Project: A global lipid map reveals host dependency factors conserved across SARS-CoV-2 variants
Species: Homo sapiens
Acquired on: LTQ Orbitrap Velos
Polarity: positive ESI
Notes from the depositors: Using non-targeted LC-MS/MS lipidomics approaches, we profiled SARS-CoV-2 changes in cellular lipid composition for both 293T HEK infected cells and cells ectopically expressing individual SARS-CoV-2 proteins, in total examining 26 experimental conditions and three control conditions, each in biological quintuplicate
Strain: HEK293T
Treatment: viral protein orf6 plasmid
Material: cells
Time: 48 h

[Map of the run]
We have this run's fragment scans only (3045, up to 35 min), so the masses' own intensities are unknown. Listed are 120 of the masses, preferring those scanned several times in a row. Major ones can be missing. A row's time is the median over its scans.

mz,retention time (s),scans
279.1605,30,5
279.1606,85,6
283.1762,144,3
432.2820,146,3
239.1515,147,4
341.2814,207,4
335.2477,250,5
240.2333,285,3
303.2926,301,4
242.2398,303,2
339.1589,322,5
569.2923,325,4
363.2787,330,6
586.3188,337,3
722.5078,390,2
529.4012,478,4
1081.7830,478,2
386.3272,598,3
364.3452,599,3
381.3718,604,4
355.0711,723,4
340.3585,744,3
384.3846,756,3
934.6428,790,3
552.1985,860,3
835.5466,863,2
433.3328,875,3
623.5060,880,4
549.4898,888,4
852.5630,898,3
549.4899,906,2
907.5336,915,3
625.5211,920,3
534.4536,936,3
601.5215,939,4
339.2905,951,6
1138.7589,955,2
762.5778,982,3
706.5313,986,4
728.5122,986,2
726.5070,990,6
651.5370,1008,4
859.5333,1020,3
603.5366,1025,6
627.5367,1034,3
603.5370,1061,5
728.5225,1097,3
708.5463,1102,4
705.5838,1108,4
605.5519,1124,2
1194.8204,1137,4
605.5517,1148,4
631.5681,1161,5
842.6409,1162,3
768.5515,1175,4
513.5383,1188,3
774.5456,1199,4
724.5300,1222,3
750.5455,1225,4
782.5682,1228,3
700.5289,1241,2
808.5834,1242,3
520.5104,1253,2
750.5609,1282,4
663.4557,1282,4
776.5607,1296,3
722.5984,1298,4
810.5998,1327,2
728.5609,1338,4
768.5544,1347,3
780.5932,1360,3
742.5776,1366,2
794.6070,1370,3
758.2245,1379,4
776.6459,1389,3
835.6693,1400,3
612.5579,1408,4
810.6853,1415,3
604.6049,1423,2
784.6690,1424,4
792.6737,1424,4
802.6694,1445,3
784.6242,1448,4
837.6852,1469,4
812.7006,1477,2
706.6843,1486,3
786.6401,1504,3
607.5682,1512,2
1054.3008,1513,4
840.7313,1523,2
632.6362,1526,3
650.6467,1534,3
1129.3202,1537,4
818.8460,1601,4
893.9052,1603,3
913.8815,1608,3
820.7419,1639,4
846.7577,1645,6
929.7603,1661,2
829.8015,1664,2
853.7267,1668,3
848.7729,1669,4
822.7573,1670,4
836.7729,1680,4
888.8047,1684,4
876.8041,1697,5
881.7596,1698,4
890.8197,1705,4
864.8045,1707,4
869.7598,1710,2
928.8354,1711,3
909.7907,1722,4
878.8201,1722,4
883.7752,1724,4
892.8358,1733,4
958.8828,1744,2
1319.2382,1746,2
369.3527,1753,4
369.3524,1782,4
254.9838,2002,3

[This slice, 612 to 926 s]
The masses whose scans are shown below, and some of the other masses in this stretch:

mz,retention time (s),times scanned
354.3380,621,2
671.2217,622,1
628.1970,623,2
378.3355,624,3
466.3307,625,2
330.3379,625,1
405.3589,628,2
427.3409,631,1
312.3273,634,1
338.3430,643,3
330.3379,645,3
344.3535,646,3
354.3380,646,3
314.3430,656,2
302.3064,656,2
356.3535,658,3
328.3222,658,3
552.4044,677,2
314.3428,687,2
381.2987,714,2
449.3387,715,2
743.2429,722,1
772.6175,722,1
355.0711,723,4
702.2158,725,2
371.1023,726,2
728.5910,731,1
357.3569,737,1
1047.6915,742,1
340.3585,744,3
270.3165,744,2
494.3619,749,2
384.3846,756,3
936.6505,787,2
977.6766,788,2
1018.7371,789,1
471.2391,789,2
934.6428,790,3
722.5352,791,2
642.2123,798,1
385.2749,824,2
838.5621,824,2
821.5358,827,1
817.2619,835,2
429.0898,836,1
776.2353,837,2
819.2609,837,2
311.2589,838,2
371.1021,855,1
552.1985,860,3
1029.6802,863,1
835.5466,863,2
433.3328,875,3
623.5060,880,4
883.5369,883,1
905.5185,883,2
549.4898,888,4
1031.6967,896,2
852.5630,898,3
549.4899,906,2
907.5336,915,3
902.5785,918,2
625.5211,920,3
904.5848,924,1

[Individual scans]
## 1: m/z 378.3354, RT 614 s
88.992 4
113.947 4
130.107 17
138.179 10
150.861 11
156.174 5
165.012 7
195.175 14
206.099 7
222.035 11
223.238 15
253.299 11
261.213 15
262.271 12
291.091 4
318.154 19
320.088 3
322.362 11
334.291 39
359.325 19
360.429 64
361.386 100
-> The ion is C22H45NNaO2+. Another ion of the same compound would help confirm this. Some main peaks are unassigned, so the spectrum may be mixed.

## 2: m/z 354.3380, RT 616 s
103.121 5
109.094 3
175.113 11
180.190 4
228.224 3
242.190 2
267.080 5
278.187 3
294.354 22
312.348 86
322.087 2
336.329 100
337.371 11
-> The ion is C22H44NO2+. Some main peaks are unassigned, so the spectrum may be mixed.

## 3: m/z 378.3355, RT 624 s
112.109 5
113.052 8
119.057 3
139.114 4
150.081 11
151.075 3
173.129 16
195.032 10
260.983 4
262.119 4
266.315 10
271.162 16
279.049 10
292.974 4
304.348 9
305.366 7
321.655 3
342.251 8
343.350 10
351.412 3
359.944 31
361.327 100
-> The ion is C22H45NNaO2+. Another ion of the same compound would help confirm this. Some main peaks are unassigned, so the spectrum may be mixed.

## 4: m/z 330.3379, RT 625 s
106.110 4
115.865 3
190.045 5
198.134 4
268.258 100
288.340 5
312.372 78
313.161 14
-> Ion formula probably C20H44NO2+. Some main peaks are unassigned, so the spectrum may be mixed.

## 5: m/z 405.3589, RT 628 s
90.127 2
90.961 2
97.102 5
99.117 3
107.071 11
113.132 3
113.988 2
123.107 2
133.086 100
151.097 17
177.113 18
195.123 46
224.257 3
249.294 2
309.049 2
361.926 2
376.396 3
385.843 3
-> Likely formula C23H48O5 ([M+H]+, ion C23H49O5+). Likely class: Organooxygen compounds.
Peak assignments: 97.102 = C7H13+ | 107.071 = C4H11O3+ | 151.097 = C6H15O4+ | 195.123 = C8H19O5+

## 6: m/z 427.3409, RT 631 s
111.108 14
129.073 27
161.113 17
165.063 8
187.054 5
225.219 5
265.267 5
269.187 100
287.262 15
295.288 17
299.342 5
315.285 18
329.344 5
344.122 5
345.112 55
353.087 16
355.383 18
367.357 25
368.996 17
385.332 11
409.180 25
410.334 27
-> Elutes with scan 5, and the two masses fit one molecule, C23H48O5, as [M+H]+ there and [M+Na]+ here. That would make the ion C23H48NaO5+.

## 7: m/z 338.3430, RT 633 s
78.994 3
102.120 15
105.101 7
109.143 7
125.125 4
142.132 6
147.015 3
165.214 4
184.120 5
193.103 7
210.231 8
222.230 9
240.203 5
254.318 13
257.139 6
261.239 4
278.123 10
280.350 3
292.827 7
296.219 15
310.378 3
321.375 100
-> The ion is C22H44NO+. A better scan would help confirm this. Some main peaks are unassigned, so the spectrum may be mixed.

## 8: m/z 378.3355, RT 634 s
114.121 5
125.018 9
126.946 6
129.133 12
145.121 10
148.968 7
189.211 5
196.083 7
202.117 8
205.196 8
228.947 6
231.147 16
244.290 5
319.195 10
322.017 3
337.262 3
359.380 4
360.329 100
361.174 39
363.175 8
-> The ion is C22H45NNaO2+. Another ion of the same compound would help confirm this.

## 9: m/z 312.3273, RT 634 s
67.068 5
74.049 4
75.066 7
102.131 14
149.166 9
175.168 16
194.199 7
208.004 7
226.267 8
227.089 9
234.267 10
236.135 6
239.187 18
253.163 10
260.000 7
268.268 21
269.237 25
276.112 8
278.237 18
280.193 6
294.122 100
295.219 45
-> Ion formula probably C20H42NO+. A better scan would help confirm this. Some main peaks are unassigned, so the spectrum may be mixed.

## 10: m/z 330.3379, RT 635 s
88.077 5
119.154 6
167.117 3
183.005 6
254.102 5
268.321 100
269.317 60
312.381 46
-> Ion formula probably C20H44NO2+. A better scan would help confirm this. Some main peaks are unassigned, so the spectrum may be mixed.

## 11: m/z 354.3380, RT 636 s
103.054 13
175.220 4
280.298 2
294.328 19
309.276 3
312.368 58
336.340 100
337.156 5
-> Ion formula probably C22H44NO2+. Some main peaks are unassigned, so the spectrum may be mixed.

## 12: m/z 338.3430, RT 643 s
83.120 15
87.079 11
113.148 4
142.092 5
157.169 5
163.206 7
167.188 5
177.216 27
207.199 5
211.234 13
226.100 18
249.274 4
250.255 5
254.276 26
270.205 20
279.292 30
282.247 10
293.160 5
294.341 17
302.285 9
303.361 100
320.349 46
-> Ion formula probably C22H44NO+. A better scan would help confirm this. Some main peaks are unassigned, so the spectrum may be mixed.

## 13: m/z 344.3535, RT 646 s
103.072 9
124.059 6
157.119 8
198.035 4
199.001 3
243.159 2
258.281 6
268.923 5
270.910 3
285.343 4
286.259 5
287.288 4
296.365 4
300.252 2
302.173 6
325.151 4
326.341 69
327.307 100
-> The ion is C21H46NO2+. Some main peaks are unassigned, so the spectrum may be mixed.

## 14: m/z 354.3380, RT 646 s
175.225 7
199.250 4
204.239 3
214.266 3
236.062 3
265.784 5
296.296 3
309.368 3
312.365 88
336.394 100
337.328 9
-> The ion is C22H44NO2+. A better scan would help confirm this. Some main peaks are unassigned, so the spectrum may be mixed.

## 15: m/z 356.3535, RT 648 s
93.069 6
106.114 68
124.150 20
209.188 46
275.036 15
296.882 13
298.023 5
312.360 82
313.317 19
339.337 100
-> Ion formula probably C22H46NO2+.

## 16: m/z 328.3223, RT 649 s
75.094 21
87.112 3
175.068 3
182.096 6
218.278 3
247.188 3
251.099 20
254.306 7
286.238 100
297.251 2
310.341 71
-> Ion formula probably C20H42NO2+. Some main peaks are unassigned, so the spectrum may be mixed.

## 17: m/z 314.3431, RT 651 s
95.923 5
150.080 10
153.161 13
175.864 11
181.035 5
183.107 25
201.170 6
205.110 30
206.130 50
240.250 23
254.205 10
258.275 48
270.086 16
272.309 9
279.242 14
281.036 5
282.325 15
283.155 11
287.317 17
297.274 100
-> Ion formula probably C20H44NO+. A better scan would help confirm this. Some main peaks are unassigned, so the spectrum may be mixed.

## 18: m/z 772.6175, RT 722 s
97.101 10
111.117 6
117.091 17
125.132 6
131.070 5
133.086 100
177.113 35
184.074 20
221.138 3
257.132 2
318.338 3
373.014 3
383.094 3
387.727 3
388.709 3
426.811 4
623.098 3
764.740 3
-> Tentatively CCCCCCCCCCCCCCCCCCOCCOCCOCCOCCOCCOCCOCCOCCOCCOCCOCCO or a related isomer (C40H82O12, [M+NH4]+).
Peak assignments: 97.101 = C7H13+ | 111.117 = C8H15+ | 117.091 = C6H13O2+ | 125.132 = C9H17+ | 131.070 = C6H11O3+ | 133.086 = C6H13O3+ | 177.113 = C8H17O4+

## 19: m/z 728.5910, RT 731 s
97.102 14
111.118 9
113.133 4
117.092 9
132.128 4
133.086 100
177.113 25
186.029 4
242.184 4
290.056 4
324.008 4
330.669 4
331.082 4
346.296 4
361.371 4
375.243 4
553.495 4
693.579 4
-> Tentatively CCCCCCCCCCCCCCCCCCOCCOCCOCCOCCOCCOCCOCCOCCOCCOCCO or a related isomer (C38H78O11, [M+NH4]+). Likely class: Organooxygen compounds.
Peak assignments: 97.102 = C7H13+ | 111.118 = C8H15+ | 113.133 = C8H17+ | 117.092 = C6H13O2+

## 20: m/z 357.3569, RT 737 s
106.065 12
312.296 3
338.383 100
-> The ion is C22H46NO2+. The selected precursor is its M+1 isotope peak.

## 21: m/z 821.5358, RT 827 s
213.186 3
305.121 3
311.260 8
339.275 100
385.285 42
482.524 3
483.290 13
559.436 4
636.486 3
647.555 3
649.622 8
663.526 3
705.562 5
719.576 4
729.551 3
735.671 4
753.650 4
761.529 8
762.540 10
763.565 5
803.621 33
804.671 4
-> Ion formula probably C46H78O10P+. A better scan would help confirm this. Some main peaks are unassigned, so the spectrum may be mixed.

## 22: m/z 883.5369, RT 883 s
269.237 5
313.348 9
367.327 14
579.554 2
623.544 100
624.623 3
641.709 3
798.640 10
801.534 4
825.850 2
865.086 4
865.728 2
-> Ion formula probably C47H80O13P+. A better scan would help confirm this.

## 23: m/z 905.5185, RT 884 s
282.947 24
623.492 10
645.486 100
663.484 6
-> Tentatively the lipid PI 38:6 (C47H79O13P, [M+Na]+). Another ion of the same compound would help confirm this.
Peak assignments: 282.947 = C4H5NaO11P+ | 623.492 = C37H67O7+

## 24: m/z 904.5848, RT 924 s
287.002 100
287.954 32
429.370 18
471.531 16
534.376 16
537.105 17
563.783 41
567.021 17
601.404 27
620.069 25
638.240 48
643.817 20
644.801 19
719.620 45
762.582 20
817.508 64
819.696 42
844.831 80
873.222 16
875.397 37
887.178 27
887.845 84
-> Ion formula probably C47H85NO13P+. The selected precursor is its M+2 isotope peak.

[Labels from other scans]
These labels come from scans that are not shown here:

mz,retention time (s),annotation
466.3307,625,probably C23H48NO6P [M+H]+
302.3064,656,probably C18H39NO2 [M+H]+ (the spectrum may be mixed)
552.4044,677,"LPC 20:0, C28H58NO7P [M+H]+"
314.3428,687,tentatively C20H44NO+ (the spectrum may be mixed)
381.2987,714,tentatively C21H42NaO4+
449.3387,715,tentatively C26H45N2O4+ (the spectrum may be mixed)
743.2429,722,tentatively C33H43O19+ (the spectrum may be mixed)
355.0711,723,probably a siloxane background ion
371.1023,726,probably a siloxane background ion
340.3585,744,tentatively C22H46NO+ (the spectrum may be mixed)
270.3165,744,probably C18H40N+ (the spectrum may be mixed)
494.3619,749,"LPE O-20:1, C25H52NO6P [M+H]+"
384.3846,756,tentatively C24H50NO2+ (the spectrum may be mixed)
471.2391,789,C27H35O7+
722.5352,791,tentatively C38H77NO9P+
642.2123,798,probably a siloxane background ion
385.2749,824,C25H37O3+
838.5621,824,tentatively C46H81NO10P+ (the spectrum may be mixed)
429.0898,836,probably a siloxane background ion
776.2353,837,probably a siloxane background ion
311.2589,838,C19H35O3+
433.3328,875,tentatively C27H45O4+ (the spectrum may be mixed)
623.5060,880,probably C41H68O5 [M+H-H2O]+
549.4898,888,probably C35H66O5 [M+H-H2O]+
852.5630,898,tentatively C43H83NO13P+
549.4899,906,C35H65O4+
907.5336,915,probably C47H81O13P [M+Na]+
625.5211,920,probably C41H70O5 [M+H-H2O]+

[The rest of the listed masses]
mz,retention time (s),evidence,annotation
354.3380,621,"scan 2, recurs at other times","probably C22H44NO2+ (the spectrum may be mixed) (perhaps background, or a peak's tail)"
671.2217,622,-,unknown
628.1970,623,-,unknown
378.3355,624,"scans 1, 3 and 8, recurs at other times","probably C22H45NNaO2+ (the spectrum may be mixed) (perhaps background, or a peak's tail)"
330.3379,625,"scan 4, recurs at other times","tentatively C20H44NO2+ (the spectrum may be mixed) (perhaps background, or a peak's tail)"
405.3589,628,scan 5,probably C23H48O5 [M+H]+
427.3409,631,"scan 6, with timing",probably [M+Na]+ of the molecule that gives 405.3589 (C23H48O5)
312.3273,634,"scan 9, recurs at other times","tentatively C20H42NO+ (the spectrum may be mixed) (perhaps background, or a peak's tail)"
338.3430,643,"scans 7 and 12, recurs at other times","probably C22H44NO+ (the spectrum may be mixed) (perhaps background, or a peak's tail)"
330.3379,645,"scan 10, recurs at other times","tentatively C20H44NO2+ (the spectrum may be mixed) (perhaps background, or a peak's tail)"
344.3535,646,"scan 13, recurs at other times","probably C21H46NO2+ (the spectrum may be mixed) (perhaps background, or a peak's tail)"
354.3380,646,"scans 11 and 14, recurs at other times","tentatively C22H44NO2+ (the spectrum may be mixed) (perhaps background, or a peak's tail)"
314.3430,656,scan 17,tentatively C20H44NO+ (the spectrum may be mixed)
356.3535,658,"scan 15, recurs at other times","tentatively C22H46NO2+ (perhaps background, or a peak's tail)"
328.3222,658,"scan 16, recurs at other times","tentatively C20H42NO2+ (the spectrum may be mixed) (perhaps background, or a peak's tail)"
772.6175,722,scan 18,"tentatively CCCCCCCCCCCCCCCCCCOCCOCCOCCOCCOCCOCCOCCOCCOCCOCCOCCO or an isomer, C40H82O12 [M+NH4]+, usually a lab contaminant"
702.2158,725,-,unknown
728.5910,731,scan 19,"tentatively CCCCCCCCCCCCCCCCCCOCCOCCOCCOCCOCCOCCOCCOCCOCCOCCO or an isomer, C38H78O11 [M+NH4]+, usually a lab contaminant"
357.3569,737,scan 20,perhaps an isotope peak of C22H46NO2+
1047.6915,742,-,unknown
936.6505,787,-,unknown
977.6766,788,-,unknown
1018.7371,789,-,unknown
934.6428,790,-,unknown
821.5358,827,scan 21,tentatively C46H78O10P+ (the spectrum may be mixed)
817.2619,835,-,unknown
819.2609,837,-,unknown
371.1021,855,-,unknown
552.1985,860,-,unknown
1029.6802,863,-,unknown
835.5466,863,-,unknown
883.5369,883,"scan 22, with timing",probably [M+H]+ of the molecule that gives 905.5185 (tentatively PI 38:6)
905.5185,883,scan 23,"tentatively PI 38:6, C47H79O13P [M+Na]+"
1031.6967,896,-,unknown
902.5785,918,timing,probably [M+NH4]+ of the molecule that gives 907.5336 (C47H81O13P)
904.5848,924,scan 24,perhaps an isotope peak of C47H85NO13P+

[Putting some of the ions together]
- At 628 s, 2 masses probably come from one molecule, C23H48O5: 405.3589 [M+H]+ and 427.3409 [M+Na]+.
- At 883 s, 2 masses probably come from one molecule, tentatively PI 38:6 (C47H79O13P): 905.5185 [M+Na]+ and 883.5369 [M+H]+.
- At 915 s, 2 masses probably come from one molecule, C47H81O13P: 907.5336 [M+Na]+ and 902.5785 [M+NH4]+.